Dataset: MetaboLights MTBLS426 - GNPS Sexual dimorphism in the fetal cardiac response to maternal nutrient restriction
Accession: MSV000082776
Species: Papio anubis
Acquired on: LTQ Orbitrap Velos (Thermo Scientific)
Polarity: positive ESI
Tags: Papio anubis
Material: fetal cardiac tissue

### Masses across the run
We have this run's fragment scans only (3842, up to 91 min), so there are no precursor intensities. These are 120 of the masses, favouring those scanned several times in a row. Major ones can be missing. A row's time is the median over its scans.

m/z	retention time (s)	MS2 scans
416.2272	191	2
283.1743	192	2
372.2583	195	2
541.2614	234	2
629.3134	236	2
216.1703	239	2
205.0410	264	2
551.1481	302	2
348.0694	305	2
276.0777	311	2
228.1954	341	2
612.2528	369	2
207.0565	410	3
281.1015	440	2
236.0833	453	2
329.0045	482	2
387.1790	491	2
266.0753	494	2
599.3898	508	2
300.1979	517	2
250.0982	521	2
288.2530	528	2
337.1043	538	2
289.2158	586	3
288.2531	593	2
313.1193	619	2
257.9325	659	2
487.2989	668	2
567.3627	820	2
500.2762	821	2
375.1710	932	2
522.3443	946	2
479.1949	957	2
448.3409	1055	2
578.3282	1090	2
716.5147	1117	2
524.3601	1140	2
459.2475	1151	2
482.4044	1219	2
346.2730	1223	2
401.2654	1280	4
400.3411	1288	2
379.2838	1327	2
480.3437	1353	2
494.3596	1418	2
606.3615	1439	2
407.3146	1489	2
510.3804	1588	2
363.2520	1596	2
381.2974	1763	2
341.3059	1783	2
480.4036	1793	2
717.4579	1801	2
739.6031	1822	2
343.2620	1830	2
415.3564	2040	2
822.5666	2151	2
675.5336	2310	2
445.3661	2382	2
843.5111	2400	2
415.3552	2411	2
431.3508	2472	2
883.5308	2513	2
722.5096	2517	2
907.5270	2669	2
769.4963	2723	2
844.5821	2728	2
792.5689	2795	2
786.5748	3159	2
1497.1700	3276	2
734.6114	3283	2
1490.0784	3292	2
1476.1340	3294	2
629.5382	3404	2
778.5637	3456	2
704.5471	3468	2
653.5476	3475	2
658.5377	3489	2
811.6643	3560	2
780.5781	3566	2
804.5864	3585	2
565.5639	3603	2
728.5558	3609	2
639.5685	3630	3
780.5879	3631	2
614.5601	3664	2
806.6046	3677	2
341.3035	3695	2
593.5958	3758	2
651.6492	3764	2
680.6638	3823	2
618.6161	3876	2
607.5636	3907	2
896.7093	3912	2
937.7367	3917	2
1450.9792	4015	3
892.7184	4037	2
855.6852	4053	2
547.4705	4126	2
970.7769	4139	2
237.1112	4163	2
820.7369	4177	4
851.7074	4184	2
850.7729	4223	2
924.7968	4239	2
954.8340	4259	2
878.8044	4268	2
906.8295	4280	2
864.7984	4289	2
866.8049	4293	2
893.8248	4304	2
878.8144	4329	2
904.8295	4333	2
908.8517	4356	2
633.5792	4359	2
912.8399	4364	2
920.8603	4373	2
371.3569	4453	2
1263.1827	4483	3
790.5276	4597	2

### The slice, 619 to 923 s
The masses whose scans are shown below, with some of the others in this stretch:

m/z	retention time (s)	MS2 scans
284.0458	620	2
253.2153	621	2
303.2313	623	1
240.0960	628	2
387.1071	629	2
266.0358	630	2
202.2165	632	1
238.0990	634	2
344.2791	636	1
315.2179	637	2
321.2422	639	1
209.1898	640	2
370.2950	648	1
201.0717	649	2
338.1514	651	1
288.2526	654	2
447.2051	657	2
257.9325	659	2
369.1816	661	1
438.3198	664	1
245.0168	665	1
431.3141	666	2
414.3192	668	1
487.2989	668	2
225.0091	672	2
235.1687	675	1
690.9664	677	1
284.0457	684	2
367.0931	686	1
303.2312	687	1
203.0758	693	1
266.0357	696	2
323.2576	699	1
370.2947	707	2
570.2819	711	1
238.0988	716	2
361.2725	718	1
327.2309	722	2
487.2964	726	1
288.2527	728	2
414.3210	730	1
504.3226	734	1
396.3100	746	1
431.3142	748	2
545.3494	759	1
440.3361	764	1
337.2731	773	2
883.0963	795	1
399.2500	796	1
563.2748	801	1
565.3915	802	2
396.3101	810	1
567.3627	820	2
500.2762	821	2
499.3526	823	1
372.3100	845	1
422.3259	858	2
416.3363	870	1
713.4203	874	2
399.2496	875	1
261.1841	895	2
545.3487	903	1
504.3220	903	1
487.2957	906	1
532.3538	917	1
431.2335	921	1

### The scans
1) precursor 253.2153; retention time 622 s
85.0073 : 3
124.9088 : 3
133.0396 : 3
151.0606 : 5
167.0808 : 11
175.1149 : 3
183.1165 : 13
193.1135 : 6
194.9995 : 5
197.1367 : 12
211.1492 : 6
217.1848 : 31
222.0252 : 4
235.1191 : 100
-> Best ion formula, uncertain: C16H29O2+. This scan alone may not settle the call. Much of the strong signal is not assigned to this ion.

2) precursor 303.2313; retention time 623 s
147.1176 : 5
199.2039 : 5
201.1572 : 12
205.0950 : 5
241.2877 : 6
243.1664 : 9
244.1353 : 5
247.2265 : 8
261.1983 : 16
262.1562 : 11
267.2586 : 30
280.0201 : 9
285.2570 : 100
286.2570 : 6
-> Best ion formula, uncertain: C20H31O2+. This scan alone may not settle the call. Much of the strong signal is not assigned to this ion.

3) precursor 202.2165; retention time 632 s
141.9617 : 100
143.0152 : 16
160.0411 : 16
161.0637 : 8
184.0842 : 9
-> Best ion formula, uncertain: C12H28NO+. Much of the strong signal is not assigned to this ion.

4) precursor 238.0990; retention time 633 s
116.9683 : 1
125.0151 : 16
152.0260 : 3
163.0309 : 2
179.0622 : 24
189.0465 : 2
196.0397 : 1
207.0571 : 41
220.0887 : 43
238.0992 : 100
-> [M+H]+ of Ketamine (C13H16ClNO); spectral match. CNC1(c2ccccc2Cl)CCCCC1=O.
Assigned peaks: 238.0992 precursor | 220.0887 C13H15ClN+ loss of H2O | 207.0571 C12H12ClO+ loss of CH5N | 189.0465 C12H10Cl+ | 179.0622 C11H12Cl+ loss of C2H5NO | 163.0309 C10H8Cl+ loss of C3H9NO | 152.0260 C8H7ClN+ loss of C5H10O | 125.0151 C7H6Cl+ chlorobenzyl

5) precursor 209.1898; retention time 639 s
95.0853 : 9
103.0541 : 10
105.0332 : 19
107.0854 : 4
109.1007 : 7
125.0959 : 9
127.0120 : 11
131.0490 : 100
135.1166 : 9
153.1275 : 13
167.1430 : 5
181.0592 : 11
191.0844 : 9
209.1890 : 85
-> C14H25O+; most likely C14H24O as [M+H]+. No structure assigned.

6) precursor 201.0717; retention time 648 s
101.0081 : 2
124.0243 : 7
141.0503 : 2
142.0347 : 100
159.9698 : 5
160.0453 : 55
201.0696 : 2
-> Probably not a sample metabolite as such: magnesium adduct ion, MgC6H13N2O4+.

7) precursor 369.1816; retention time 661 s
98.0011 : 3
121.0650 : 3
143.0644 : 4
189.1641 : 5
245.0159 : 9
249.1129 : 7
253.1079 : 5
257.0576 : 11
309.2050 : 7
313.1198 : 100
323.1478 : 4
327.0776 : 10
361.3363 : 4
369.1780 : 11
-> Best ion formula, uncertain: C21H25N2O4+.

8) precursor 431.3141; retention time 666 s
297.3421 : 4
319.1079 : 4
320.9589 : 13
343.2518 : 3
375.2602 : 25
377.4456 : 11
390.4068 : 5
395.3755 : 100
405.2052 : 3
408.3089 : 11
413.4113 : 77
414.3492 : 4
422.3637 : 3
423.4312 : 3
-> The ion is C27H43O4+. This scan alone may not settle the call. Much of the strong signal is not assigned to this ion.

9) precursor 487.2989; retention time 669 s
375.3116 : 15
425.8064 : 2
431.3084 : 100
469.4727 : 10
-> Formula candidates: C24H43N2O8+ 0.09.

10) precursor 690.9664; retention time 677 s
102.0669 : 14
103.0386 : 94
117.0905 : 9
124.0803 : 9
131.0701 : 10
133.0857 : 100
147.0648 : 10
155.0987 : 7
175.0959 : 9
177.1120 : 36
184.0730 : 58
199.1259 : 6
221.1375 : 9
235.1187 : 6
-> Low-mass fragments fit 131.0701 C6H11O3+, 103.0386 C4H7O3+.

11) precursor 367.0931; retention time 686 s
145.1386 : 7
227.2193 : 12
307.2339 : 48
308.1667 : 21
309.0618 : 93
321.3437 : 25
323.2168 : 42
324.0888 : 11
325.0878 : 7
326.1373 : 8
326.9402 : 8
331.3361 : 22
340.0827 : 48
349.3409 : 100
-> Precursor loses HCN to 340.0827, HNCO to 324.0888.

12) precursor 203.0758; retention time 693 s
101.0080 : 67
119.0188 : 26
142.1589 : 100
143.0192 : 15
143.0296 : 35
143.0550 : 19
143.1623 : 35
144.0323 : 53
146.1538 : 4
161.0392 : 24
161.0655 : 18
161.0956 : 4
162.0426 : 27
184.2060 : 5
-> Precursor loses C2H2O to 161.0655, C2H4O2 to 143.0550.

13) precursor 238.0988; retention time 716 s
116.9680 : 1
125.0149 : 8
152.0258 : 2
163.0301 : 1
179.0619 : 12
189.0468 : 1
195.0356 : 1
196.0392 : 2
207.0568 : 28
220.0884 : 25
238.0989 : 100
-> C13H16ClNO, seen as [M+H]+. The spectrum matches Ketamine, CNC1(c2ccccc2Cl)CCCCC1=O (MSI level 2).
Assigned peaks: 238.0989 precursor | 220.0884 C13H15ClN+ loss of H2O | 207.0568 C12H12ClO+ loss of CH5N | 189.0468 C12H10Cl+ | 179.0619 C11H12Cl+ loss of C2H5NO | 163.0301 C10H8Cl+ loss of C3H9NO | 152.0258 C8H7ClN+ loss of C5H10O | 125.0149 C7H6Cl+ chlorobenzyl

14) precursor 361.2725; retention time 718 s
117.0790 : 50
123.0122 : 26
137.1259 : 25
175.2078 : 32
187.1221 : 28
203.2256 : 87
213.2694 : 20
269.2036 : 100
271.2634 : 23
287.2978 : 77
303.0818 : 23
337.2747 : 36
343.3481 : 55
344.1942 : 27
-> Best ion formula, uncertain: C23H37O3+. Much of the strong signal is not assigned to this ion.

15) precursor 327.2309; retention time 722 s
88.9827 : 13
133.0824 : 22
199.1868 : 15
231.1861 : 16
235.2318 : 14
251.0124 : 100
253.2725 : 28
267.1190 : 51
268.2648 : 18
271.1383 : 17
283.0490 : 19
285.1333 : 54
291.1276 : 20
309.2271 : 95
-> Best ion formula, uncertain: C22H31O2+. This scan alone may not settle the call. Much of the strong signal is not assigned to this ion.

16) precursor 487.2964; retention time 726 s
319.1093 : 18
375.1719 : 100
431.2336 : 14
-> C29H44O4P+; most likely C29H43O4P as [M+H]+. No structure assigned. Class: Organic phosphoric acids and derivatives.
Assigned peaks: 431.2336 C25H36O4P+ loss of C4H8 | 375.1719 C21H28O4P+ | 319.1093 C17H20O4P+
Structure candidates for C29H43O4P [M+H]+, most likely first: CC(C)(C)c1cc2c(c(C(C)(C)C)c1)OP(=O)(O)Oc1c(cc(C(C)(C)C)cc1C(C)(C)C)C2, p=0.33 | CC(C)(C)c1ccc2c(C(C)(C)C)c1Cc1c(C(C)(C)C)ccc(c1C(C)(C)C)OP(=O)(O)O2, p=0.04 | COP1(=O)Oc2c(cc(C(C)(C)C)cc2C(C)(C)C)-c2cc(C(C)(C)C)cc(C(C)(C)C)c2O1, p=0.04 | CC(C)(C)c1cc2c(c(C(C)(C)C)c1)Cc1c(cc(C(C)(C)C)cc1C(C)(C)C)OP(=O)(O)O2, p=0.04 | not listed, p=0.55

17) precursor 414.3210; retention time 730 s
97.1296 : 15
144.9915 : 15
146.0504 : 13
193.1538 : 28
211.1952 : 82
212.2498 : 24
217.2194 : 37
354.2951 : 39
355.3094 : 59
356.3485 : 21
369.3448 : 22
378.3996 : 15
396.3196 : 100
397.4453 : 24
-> Unknown.

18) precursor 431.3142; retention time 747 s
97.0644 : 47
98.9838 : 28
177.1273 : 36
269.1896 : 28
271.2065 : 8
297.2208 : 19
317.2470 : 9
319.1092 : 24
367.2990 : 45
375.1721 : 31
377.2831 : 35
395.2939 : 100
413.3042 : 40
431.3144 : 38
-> Level 3: C27H42O4 | [M+H]+ | CC(CCCC(C)C1CCC2C3C(O)CC4=CC(=O)CCC4(C)C3CCC12C)C(=O)O or isomer Alternative with the same formula: CC(CCCC(C)C1CCC2C3C(O)C=C4CC(=O)CCC4(C)C3CCC12C)C(=O)O.
Assigned peaks: 431.3144 precursor | 413.3042 C27H41O3+ loss of H2O | 395.2939 C27H39O2+ loss of 2 H2O | 377.2831 C27H37O+ loss of 3 H2O | 367.2990 C26H39O+ loss of CH2O2 + H2O | 317.2470 C21H33O2+ | 297.2208 C21H29O+ | 271.2065 C19H27O+ | 269.1896 C19H25O+ | 177.1273 C12H17O+ | 97.0644 C6H9O+

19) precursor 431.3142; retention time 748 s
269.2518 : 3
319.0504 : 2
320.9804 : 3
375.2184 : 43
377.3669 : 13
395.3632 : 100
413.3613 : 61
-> The ion is C27H43O4+. This scan alone may not settle the call. Much of the strong signal is not assigned to this ion.

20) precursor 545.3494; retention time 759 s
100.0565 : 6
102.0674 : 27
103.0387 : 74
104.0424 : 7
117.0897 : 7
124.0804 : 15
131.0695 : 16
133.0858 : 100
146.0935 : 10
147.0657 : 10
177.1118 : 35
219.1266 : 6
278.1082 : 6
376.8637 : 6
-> Low-mass fragments fit 133.0858 C6H13O3+, 103.0387 C4H7O3+.

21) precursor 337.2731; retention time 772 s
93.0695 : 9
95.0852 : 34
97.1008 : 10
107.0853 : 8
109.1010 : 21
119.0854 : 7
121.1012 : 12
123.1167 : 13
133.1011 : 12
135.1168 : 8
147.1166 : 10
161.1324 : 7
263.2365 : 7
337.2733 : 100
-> The ion is C21H37O3+.
Assigned peaks: 337.2733 precursor | 263.2365 C18H31O+ loss of C3H6O2 | 161.1324 C12H17+ | 147.1166 C11H15+ | 135.1168 C10H15+ | 133.1011 C10H13+ | 123.1167 C9H15+ | 121.1012 C9H13+ | 119.0854 C9H11+ | 109.1010 C8H13+ | 107.0853 C8H11+ | 97.1008 C7H13+ | 95.0852 C7H11+ | 93.0695 C7H9+

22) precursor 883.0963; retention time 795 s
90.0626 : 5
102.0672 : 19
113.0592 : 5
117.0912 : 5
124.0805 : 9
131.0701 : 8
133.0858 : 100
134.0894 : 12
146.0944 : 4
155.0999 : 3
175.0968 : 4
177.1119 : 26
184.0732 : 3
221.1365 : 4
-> Low-mass fragments fit 133.0858 C6H13O3+, 117.0912 C6H13O2+.

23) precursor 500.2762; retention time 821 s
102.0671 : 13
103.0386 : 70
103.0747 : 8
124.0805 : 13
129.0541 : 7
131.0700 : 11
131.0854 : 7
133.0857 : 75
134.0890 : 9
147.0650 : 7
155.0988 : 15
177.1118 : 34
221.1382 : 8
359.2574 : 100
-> Level 3: LPE 20:5 | C25H42NO7P | [M+H]+.
Assigned peaks: 359.2574 C23H35O3+ | 147.0650 C6H11O4+ | 131.0854 C10H11+ | 131.0700 C6H11O3+ | 129.0541 C6H9O3+ | 103.0747 C5H11O2+ | 103.0386 C4H7O3+

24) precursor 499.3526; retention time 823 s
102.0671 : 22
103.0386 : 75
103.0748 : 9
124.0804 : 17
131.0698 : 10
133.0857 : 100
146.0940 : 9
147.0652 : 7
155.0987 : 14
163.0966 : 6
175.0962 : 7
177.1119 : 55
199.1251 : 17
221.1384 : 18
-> Low-mass fragments fit 103.0386 C4H7O3+. Formula candidates: C28H52O5P+ 0.21.

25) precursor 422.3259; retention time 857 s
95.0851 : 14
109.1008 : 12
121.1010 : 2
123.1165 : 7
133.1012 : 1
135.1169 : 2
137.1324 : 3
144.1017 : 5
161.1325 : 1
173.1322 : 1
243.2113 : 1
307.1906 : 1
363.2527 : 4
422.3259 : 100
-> The ion is C25H44NO4+.
Assigned peaks: 422.3259 precursor | 363.2527 C22H35O4+ loss of C3H9N | 307.1906 C18H27O4+ | 243.2113 C18H27+ | 173.1322 C13H17+ | 161.1325 C12H17+ | 144.1017 C7H14NO2+ | 137.1324 C10H17+ | 135.1169 C10H15+ | 133.1012 C10H13+ | 123.1165 C9H15+ | 121.1010 C9H13+ | 109.1008 C8H13+ | 95.0851 C7H11+

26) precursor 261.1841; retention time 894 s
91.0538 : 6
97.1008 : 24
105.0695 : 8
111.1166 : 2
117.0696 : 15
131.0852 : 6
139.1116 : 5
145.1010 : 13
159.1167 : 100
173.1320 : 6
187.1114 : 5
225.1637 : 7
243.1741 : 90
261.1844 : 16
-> The ion is C17H25O2+.
Assigned peaks: 261.1844 precursor | 243.1741 C17H23O+ loss of H2O | 225.1637 C17H21+ loss of 2 H2O | 187.1114 C13H15O+ loss of C4H10O | 173.1320 C13H17+ loss of C4H8O2 | 159.1167 C12H15+ | 145.1010 C11H13+ | 139.1116 C9H15O+ | 131.0852 C10H11+ | 117.0696 C9H9+ | 105.0695 C8H9+ | 97.1008 C7H13+ | 91.0538 C7H7+

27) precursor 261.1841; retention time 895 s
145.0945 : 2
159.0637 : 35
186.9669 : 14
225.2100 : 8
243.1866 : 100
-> The ion is C17H25O2+. This scan alone may not settle the call. Much of the strong signal is not assigned to this ion.

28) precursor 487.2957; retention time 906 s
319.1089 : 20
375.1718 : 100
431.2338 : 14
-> C29H44O4P+; most likely C29H43O4P as [M+H]+. No structure assigned.
Assigned peaks: 431.2338 C25H36O4P+ loss of C4H8 | 375.1718 C21H28O4P+ | 319.1089 C17H20O4P+
Structure candidates for C29H43O4P [M+H]+, most likely first: CC(C)(C)c1cc2c(c(C(C)(C)C)c1)OP(=O)(O)Oc1c(cc(C(C)(C)C)cc1C(C)(C)C)C2, p=0.33 | CC(C)(C)c1ccc2c(C(C)(C)C)c1Cc1c(C(C)(C)C)ccc(c1C(C)(C)C)OP(=O)(O)O2, p=0.04 | COP1(=O)Oc2c(cc(C(C)(C)C)cc2C(C)(C)C)-c2cc(C(C)(C)C)cc(C(C)(C)C)c2O1, p=0.04 | CC(C)(C)c1cc2c(c(C(C)(C)C)c1)Cc1c(cc(C(C)(C)C)cc1C(C)(C)C)OP(=O)(O)O2, p=0.04 | not listed, p=0.55

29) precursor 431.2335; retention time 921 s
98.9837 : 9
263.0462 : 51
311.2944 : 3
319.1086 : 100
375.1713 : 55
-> Precursor loses C4H8 to 375.1713. Formula candidates: C25H36O4P+ 0.34.

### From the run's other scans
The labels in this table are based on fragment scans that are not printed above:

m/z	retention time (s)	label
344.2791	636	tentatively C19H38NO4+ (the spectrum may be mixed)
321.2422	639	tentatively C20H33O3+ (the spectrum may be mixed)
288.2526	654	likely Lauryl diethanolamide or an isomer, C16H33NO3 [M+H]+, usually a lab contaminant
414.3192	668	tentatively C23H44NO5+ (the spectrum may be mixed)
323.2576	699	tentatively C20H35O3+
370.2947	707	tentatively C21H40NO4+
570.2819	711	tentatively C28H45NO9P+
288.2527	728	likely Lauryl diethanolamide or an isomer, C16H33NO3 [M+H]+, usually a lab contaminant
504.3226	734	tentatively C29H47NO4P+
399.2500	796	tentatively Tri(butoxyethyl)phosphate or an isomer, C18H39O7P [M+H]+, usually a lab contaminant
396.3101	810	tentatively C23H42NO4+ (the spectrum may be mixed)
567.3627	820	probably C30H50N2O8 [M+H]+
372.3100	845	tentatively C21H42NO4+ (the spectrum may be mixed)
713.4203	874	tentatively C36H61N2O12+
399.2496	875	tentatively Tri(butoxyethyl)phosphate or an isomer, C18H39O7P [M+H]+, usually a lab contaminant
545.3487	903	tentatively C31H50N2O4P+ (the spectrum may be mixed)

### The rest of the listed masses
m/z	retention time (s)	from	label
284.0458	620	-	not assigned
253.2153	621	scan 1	tentatively C16H29O2+ (the spectrum may be mixed)
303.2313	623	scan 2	tentatively C20H31O2+ (the spectrum may be mixed)
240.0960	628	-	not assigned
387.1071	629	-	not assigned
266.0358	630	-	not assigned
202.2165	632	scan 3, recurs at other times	tentatively C12H28NO+ (the spectrum may be mixed) (perhaps background, or a peak's tail)
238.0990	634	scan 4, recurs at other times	putatively Ketamine, C13H16ClNO [M+H]+ (perhaps background, or a peak's tail)
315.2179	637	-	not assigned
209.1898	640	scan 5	probably C14H24O [M+H]+
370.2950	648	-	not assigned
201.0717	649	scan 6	probably a magnesium adduct ion
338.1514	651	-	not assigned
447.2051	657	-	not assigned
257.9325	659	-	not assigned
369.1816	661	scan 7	tentatively C21H25N2O4+
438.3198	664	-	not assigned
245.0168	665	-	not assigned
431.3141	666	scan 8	probably C27H43O4+ (the spectrum may be mixed)
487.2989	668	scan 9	not assigned
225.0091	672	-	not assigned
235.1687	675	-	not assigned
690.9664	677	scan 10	not assigned
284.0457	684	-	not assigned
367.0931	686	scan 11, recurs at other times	not assigned (perhaps background, or a peak's tail)
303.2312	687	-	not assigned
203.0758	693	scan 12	not assigned
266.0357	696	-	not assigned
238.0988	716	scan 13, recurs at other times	putatively Ketamine, C13H16ClNO [M+H]+ (perhaps background, or a peak's tail)
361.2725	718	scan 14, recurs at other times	tentatively C23H37O3+ (the spectrum may be mixed) (perhaps background, or a peak's tail)
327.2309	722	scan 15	tentatively C22H31O2+ (the spectrum may be mixed)
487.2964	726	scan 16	probably C29H43O4P [M+H]+
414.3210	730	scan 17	not assigned
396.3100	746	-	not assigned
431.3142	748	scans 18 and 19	tentatively CC(CCCC(C)C1CCC2C3C(O)CC4=CC(=O)CCC4(C)C3CCC12C)C(=O)O or an isomer, C27H42O4 [M+H]+
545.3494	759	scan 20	not assigned
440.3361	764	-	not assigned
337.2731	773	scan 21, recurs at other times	C21H37O3+ (perhaps background, or a peak's tail)
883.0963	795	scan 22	not assigned
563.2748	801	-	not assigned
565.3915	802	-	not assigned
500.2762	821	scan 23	LPE 20:5, C25H42NO7P [M+H]+
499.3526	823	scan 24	not assigned
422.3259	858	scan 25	C25H44NO4+
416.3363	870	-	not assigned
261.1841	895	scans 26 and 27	C17H25O2+
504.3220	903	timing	probably [M+NH4]+ of the molecule that gives 487.2957 (C29H43O4P)
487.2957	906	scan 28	probably C29H43O4P [M+H]+
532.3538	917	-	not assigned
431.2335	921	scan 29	not assigned

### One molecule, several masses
- At 906 s, 2 masses probably come from one molecule, C29H43O4P: 487.2957 [M+H]+ and 504.3220 [M+NH4]+.